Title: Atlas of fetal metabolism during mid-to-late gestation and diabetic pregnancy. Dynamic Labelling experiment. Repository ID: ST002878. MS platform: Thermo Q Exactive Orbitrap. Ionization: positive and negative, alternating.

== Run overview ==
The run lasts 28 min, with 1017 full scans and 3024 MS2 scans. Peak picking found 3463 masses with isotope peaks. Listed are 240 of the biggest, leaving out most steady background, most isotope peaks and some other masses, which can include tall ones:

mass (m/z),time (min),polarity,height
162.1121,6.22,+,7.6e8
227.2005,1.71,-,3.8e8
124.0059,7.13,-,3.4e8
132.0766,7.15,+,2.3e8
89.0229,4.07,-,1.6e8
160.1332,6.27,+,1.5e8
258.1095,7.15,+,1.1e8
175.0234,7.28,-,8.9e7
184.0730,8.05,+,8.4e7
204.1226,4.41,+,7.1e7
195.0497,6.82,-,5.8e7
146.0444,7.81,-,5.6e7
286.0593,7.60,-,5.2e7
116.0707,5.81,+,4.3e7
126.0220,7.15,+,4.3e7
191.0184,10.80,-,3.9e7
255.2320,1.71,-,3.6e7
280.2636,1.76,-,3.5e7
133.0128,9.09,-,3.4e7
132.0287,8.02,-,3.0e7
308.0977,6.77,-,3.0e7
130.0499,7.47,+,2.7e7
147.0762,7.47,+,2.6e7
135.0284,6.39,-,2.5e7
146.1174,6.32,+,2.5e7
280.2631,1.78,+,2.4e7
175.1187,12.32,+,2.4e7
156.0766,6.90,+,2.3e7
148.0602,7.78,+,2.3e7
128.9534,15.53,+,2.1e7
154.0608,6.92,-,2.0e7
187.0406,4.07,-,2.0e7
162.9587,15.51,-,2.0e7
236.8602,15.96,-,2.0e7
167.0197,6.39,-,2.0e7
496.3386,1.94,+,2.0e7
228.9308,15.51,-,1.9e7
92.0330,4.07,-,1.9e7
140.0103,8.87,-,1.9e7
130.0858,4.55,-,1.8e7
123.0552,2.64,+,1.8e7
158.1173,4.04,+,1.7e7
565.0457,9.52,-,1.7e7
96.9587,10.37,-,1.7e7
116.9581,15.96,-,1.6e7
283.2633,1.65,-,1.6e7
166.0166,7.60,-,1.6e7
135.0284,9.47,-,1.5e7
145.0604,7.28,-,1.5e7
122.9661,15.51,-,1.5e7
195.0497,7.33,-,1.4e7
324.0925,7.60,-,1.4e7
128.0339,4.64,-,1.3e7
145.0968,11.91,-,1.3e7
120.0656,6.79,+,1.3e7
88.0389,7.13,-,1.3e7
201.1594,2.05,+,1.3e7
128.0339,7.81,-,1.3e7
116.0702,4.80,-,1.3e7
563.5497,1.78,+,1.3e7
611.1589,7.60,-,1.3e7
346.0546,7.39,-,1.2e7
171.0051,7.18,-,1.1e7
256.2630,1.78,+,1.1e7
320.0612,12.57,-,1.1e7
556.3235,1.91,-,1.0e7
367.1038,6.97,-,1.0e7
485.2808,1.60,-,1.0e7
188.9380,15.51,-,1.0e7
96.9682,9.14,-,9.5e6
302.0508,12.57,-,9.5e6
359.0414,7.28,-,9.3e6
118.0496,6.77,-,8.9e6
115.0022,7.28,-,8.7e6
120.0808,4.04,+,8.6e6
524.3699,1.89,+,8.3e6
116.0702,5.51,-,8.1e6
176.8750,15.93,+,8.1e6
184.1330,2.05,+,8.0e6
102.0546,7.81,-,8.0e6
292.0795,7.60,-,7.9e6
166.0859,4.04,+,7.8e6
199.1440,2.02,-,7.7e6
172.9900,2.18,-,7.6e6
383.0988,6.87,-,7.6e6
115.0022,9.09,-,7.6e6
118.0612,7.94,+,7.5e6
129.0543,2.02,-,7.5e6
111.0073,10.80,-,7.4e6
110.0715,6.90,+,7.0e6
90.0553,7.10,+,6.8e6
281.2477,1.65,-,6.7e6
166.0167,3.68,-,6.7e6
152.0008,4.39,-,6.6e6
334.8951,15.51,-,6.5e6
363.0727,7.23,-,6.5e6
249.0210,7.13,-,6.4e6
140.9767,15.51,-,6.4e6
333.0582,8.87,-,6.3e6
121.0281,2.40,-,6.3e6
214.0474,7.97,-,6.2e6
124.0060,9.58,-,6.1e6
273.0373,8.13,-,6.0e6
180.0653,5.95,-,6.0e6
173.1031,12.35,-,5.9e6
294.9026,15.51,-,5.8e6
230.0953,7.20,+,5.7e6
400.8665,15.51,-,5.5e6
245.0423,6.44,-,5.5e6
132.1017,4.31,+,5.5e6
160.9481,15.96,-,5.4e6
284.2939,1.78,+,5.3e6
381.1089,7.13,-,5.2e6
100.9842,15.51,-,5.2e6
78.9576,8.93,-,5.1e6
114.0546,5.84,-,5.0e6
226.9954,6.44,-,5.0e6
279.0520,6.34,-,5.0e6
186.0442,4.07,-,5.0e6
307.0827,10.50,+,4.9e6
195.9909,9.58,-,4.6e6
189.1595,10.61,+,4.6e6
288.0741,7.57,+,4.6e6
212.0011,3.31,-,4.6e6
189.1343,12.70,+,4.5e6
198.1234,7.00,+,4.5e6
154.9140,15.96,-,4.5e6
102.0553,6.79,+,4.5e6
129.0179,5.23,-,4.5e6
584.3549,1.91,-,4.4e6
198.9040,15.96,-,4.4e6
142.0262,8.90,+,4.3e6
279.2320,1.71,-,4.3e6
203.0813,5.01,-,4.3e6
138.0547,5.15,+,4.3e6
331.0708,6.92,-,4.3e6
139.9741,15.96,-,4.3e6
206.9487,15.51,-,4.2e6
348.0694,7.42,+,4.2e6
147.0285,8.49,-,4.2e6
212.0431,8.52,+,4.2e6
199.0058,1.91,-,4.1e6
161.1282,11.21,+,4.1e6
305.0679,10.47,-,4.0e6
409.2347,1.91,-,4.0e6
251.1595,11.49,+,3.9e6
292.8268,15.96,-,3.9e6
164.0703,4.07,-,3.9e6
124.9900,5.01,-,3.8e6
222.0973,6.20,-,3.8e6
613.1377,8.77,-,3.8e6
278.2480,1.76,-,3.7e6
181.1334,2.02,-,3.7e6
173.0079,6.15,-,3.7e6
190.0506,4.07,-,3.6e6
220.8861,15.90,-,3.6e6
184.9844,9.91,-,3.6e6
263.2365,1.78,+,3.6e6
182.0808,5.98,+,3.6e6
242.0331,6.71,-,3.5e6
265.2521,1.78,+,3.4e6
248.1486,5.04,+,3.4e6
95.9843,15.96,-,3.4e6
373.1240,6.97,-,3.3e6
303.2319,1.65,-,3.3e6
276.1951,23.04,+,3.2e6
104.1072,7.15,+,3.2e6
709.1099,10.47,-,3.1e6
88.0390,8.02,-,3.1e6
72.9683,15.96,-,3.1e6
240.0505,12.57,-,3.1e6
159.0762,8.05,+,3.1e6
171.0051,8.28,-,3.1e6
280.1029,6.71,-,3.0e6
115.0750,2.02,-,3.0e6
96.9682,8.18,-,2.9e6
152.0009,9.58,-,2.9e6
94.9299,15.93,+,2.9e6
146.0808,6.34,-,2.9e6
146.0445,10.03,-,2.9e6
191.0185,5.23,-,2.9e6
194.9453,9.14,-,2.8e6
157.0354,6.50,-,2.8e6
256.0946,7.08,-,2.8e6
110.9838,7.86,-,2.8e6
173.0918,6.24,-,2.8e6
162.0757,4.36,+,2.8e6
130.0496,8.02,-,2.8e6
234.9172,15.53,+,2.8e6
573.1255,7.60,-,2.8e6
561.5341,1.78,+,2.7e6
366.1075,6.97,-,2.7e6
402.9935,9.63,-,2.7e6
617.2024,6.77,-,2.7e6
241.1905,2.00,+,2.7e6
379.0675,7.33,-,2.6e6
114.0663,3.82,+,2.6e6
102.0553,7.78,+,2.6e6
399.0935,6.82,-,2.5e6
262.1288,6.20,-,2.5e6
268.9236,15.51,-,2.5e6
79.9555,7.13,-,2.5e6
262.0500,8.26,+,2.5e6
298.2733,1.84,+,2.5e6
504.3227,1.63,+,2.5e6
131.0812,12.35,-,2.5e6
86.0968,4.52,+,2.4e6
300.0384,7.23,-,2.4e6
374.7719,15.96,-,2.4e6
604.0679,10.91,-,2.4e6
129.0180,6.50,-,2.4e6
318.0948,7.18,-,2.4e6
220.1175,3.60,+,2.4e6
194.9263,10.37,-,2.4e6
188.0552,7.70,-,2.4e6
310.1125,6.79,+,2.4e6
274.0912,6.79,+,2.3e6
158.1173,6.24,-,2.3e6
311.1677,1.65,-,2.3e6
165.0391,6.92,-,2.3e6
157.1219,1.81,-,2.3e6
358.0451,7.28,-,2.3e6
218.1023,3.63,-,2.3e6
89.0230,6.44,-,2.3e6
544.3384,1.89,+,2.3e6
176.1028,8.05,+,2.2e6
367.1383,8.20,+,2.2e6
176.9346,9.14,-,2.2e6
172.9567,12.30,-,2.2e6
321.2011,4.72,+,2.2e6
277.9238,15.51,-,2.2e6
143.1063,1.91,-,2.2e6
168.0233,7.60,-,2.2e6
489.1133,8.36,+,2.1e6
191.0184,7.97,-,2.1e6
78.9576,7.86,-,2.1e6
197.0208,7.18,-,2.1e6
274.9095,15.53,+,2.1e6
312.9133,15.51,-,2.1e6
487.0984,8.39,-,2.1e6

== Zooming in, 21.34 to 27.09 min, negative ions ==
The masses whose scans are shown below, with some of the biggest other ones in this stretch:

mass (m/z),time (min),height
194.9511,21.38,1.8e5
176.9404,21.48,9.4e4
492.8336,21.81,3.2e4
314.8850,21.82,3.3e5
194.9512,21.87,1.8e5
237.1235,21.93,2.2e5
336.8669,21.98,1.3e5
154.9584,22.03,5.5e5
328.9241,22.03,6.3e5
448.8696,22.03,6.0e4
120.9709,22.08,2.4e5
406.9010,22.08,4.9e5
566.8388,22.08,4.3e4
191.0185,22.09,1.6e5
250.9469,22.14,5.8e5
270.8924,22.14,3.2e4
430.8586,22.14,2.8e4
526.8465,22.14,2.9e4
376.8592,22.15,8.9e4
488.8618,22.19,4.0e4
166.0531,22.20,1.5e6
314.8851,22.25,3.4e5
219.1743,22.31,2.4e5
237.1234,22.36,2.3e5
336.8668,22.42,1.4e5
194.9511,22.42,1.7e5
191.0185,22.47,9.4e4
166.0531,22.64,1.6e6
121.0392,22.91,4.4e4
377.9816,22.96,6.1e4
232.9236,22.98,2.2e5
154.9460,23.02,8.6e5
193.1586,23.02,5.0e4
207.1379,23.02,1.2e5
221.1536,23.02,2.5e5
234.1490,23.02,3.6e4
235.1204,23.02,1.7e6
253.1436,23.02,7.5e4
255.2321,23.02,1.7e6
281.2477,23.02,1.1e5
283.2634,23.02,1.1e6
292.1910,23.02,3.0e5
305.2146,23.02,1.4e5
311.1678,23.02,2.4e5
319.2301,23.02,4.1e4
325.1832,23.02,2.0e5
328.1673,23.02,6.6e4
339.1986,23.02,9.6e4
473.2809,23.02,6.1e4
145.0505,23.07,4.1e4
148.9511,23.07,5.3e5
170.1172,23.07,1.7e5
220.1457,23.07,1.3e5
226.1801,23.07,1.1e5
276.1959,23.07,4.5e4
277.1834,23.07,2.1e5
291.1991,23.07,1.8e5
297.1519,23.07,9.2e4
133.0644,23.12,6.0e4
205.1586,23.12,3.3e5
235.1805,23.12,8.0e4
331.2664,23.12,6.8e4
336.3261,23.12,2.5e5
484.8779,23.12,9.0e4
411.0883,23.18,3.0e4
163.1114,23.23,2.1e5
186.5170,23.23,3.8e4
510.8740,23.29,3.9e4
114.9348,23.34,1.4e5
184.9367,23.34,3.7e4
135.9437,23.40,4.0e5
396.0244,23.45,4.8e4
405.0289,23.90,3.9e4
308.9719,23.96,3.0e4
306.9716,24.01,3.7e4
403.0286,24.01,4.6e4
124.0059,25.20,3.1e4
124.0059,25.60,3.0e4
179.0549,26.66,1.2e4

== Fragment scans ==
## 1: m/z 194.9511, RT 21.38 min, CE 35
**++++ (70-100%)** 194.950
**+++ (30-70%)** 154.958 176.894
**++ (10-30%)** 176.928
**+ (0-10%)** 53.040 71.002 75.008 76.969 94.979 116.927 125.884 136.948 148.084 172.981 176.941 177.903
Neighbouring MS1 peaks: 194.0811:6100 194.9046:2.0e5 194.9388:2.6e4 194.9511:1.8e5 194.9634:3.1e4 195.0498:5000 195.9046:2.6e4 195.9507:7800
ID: Likely inorganic or metal-containing ion. The spectrum may be mixed.

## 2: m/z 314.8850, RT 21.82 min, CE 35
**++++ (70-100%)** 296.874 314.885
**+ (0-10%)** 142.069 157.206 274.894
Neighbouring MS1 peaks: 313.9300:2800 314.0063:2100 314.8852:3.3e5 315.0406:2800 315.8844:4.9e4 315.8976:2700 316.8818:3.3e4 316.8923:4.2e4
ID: Likely inorganic or metal-containing ion.

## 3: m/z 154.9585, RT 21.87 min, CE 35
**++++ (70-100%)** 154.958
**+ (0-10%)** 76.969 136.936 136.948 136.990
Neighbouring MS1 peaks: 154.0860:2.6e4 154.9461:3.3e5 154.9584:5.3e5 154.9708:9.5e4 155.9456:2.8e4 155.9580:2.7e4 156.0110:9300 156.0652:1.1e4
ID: Likely inorganic or metal-containing ion. This scan alone may not settle the call.

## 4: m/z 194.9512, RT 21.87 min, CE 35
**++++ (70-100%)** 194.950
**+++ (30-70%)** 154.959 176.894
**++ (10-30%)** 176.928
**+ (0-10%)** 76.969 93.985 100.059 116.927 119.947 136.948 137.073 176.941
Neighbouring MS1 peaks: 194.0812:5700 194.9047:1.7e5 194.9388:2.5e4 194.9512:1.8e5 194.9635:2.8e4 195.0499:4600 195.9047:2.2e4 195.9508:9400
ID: Likely inorganic or metal-containing ion. The spectrum may be mixed.

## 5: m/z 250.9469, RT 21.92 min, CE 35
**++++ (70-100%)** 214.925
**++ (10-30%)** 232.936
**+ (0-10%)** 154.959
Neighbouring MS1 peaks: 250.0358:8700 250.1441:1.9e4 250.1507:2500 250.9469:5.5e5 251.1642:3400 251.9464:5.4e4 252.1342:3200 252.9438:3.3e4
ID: Likely inorganic or metal-containing ion.

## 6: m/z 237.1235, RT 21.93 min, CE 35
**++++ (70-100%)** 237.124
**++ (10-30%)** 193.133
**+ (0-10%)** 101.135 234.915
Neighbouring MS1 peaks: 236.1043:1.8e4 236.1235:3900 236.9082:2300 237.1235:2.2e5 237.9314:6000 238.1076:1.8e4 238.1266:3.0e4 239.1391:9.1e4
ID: Tentative composition C12H17N2O3-. This scan alone may not settle the call.
Fragment ions: 237.124: C12H17N2O3- (precursor); 193.133: C11H17N2O- loss of CO2

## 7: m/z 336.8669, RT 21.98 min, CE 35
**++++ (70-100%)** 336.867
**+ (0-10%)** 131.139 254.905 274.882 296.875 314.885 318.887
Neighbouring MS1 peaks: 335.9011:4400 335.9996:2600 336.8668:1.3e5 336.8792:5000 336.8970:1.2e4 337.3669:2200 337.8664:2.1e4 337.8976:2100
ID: Likely inorganic or metal-containing ion.

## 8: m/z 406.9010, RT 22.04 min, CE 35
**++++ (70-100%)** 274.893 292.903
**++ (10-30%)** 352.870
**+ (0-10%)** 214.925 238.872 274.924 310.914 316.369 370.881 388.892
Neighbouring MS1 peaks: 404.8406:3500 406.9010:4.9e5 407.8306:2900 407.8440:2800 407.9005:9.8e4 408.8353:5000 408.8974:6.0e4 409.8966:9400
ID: Likely inorganic or metal-containing ion.

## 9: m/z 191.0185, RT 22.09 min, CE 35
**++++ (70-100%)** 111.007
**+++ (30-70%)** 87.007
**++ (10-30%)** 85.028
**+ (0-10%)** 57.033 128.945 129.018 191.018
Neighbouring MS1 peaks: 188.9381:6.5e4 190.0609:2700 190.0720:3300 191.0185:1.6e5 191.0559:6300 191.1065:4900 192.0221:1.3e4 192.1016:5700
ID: The ion is C6H7O7-. This scan alone may not settle the call.

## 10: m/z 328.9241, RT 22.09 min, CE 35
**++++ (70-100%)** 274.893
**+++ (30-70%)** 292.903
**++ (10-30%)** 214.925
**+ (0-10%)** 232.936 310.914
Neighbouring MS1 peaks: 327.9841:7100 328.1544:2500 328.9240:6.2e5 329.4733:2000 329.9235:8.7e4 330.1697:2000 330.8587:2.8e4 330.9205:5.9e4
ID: Likely inorganic or metal-containing ion.

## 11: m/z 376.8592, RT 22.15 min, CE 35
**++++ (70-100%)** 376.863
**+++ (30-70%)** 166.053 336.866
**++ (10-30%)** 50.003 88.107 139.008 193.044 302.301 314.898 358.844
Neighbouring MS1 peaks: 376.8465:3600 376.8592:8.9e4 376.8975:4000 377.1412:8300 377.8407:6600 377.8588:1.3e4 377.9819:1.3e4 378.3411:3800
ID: Likely inorganic or metal-containing ion.

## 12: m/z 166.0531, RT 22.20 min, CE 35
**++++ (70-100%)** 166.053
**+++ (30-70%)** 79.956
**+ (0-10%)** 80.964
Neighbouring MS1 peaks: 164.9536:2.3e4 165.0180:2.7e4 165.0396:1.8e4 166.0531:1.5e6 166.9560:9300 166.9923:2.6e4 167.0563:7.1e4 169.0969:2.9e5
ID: Likely inorganic or metal-containing ion. This scan alone may not settle the call.

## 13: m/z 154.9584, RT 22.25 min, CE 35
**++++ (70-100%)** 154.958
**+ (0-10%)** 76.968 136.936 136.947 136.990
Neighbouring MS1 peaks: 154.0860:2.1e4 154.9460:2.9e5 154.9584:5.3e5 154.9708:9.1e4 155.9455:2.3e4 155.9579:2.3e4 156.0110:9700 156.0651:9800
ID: Likely inorganic or metal-containing ion. This scan alone may not settle the call.

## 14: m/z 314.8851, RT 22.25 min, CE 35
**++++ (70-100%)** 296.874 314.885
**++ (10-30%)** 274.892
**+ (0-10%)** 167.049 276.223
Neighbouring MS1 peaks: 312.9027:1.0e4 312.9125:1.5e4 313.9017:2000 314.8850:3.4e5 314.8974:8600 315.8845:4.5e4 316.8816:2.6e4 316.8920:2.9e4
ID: Likely inorganic or metal-containing ion.

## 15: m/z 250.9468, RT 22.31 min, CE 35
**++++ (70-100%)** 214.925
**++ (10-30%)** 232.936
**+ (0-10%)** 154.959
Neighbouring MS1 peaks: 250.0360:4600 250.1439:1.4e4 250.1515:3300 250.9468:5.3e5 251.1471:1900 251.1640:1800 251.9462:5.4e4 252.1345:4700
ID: Likely inorganic or metal-containing ion.

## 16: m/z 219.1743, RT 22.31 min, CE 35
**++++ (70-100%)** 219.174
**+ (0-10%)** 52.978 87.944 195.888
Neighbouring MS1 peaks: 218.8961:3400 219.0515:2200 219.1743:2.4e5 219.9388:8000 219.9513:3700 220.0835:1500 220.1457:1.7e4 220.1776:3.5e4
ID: Tentative composition C15H23O-.

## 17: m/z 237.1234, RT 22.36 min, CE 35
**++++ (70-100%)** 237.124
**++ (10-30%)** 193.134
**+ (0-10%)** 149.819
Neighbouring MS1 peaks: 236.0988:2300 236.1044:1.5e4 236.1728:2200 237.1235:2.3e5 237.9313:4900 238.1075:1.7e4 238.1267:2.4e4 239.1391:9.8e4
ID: Tentative composition C12H17N2O3-. This scan alone may not settle the call.
Fragment ions: 237.124: C12H17N2O3- (precursor); 193.134: C11H17N2O- loss of CO2

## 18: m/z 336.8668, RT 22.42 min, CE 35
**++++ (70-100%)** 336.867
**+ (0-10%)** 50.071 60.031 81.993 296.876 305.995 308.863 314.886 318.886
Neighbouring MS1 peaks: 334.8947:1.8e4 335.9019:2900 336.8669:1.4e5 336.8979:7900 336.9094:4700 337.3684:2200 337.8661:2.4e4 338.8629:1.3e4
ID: Likely inorganic or metal-containing ion. This scan alone may not settle the call.

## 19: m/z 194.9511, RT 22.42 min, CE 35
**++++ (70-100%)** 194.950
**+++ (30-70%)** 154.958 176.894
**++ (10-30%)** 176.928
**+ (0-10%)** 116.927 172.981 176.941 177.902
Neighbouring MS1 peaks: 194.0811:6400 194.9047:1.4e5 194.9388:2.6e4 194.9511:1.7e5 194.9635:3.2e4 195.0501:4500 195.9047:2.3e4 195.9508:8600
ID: Likely inorganic or metal-containing ion. The spectrum may be mixed.

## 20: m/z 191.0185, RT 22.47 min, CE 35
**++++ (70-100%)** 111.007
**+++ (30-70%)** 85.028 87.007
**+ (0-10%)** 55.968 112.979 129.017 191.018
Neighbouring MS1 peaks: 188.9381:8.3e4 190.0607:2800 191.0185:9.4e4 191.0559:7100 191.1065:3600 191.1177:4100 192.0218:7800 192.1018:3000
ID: The ion is C6H7O7-. This scan alone may not settle the call.

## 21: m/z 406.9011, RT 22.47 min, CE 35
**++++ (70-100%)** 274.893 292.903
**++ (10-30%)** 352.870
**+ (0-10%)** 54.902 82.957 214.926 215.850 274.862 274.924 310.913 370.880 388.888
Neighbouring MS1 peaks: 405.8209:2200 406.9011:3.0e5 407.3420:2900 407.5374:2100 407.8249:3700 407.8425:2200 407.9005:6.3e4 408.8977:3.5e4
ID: Likely inorganic or metal-containing ion.

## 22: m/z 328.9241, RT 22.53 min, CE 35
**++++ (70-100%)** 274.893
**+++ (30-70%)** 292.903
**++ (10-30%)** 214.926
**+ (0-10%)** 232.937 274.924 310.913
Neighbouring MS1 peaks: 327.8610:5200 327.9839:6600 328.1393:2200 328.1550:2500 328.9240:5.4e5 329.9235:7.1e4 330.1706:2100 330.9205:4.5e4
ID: Likely inorganic or metal-containing ion.

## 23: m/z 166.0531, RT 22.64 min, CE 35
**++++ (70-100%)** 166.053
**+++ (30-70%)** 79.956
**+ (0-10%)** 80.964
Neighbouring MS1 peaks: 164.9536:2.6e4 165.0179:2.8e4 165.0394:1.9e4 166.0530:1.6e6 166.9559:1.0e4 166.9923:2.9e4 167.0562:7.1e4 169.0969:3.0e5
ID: Likely inorganic or metal-containing ion. This scan alone may not settle the call.

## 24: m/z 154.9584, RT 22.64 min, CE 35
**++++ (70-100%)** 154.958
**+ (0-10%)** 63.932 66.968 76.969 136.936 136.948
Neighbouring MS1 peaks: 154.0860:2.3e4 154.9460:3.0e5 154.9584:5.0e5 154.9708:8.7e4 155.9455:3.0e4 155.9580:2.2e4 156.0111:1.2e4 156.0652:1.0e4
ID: Likely inorganic or metal-containing ion.

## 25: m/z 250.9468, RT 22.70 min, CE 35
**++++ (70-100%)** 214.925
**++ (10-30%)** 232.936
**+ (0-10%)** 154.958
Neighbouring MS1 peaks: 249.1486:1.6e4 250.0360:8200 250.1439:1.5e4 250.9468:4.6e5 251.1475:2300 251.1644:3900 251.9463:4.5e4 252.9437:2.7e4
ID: Likely inorganic or metal-containing ion.

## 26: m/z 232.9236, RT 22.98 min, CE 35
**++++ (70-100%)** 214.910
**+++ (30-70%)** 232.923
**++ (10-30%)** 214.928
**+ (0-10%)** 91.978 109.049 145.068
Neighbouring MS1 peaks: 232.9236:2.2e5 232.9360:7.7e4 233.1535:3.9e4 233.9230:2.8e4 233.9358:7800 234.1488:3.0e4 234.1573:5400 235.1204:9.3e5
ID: Likely inorganic or metal-containing ion.

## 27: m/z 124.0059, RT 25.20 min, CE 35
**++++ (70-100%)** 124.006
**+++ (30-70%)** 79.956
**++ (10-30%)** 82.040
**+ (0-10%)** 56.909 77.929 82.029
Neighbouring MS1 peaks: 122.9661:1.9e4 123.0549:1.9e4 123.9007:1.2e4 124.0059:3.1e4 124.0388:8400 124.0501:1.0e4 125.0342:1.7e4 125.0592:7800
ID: Likely inorganic or metal-containing ion. The spectrum may be mixed.

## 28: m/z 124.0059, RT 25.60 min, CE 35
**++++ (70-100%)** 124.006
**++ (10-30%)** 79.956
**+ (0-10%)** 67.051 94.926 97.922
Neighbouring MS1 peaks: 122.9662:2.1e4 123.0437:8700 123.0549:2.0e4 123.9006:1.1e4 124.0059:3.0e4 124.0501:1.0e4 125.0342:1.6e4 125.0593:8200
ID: Likely inorganic or metal-containing ion. The spectrum may be mixed.

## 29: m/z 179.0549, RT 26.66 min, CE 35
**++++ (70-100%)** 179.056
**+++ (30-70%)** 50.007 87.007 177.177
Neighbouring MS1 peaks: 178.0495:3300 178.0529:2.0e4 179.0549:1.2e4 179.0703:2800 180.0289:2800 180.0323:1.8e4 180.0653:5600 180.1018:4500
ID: Tentative composition C6H11O6-.

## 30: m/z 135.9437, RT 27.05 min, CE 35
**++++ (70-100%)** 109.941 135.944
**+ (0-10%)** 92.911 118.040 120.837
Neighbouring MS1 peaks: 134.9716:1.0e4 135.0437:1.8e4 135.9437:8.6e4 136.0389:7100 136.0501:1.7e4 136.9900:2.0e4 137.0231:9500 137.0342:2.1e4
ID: Likely inorganic or metal-containing ion.

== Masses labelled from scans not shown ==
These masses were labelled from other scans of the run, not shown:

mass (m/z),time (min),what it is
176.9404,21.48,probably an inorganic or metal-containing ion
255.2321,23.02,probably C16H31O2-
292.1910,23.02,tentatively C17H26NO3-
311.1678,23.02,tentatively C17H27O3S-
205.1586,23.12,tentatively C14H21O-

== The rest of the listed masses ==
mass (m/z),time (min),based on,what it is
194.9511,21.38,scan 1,probably an inorganic or metal-containing ion
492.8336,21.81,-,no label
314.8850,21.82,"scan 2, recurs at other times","probably an inorganic or metal-containing ion (perhaps background, or a peak's tail)"
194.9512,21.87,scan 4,probably an inorganic or metal-containing ion
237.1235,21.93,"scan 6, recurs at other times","tentatively C12H17N2O3- (perhaps background, or a peak's tail)"
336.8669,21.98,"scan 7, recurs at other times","probably an inorganic or metal-containing ion (perhaps background, or a peak's tail)"
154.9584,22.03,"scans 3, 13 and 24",probably an inorganic or metal-containing ion
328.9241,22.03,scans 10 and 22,probably an inorganic or metal-containing ion
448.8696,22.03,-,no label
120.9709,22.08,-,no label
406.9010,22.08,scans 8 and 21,probably an inorganic or metal-containing ion
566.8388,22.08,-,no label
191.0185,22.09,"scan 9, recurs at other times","probably C6H7O7- (perhaps background, or a peak's tail)"
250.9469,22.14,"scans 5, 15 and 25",probably an inorganic or metal-containing ion
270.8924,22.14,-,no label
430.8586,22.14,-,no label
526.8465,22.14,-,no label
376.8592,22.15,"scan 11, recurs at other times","probably an inorganic or metal-containing ion (perhaps background, or a peak's tail)"
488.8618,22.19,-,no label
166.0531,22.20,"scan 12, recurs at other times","probably an inorganic or metal-containing ion (perhaps background, or a peak's tail)"
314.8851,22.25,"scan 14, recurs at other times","probably an inorganic or metal-containing ion (perhaps background, or a peak's tail)"
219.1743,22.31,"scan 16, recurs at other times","tentatively C15H23O- (perhaps background, or a peak's tail)"
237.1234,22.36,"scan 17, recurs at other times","tentatively C12H17N2O3- (perhaps background, or a peak's tail)"
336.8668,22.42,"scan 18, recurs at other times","probably an inorganic or metal-containing ion (perhaps background, or a peak's tail)"
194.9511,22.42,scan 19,probably an inorganic or metal-containing ion
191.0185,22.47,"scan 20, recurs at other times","probably C6H7O7- (perhaps background, or a peak's tail)"
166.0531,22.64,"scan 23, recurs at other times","probably an inorganic or metal-containing ion (perhaps background, or a peak's tail)"
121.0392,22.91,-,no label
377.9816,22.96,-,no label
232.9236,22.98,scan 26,probably an inorganic or metal-containing ion
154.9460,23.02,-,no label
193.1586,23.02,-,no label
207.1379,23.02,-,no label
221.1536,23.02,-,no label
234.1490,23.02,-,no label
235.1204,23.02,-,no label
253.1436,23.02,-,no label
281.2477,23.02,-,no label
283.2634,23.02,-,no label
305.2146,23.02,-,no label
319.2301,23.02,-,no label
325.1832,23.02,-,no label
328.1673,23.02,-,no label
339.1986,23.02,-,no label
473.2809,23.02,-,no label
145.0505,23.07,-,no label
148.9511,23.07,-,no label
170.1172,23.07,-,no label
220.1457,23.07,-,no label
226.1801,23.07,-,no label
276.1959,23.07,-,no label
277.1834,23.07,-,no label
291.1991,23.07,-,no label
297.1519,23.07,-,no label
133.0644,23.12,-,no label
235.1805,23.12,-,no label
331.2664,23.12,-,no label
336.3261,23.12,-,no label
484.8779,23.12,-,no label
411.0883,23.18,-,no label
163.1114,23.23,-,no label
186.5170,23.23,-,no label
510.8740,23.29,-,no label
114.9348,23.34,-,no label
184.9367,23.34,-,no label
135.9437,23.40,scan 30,probably an inorganic or metal-containing ion
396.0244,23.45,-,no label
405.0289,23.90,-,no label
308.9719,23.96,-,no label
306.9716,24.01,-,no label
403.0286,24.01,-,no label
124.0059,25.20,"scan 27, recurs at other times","probably an inorganic or metal-containing ion (perhaps background, or a peak's tail)"
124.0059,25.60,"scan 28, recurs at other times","probably an inorganic or metal-containing ion (perhaps background, or a peak's tail)"
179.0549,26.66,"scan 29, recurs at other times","tentatively C6H11O6- (perhaps background, or a peak's tail)"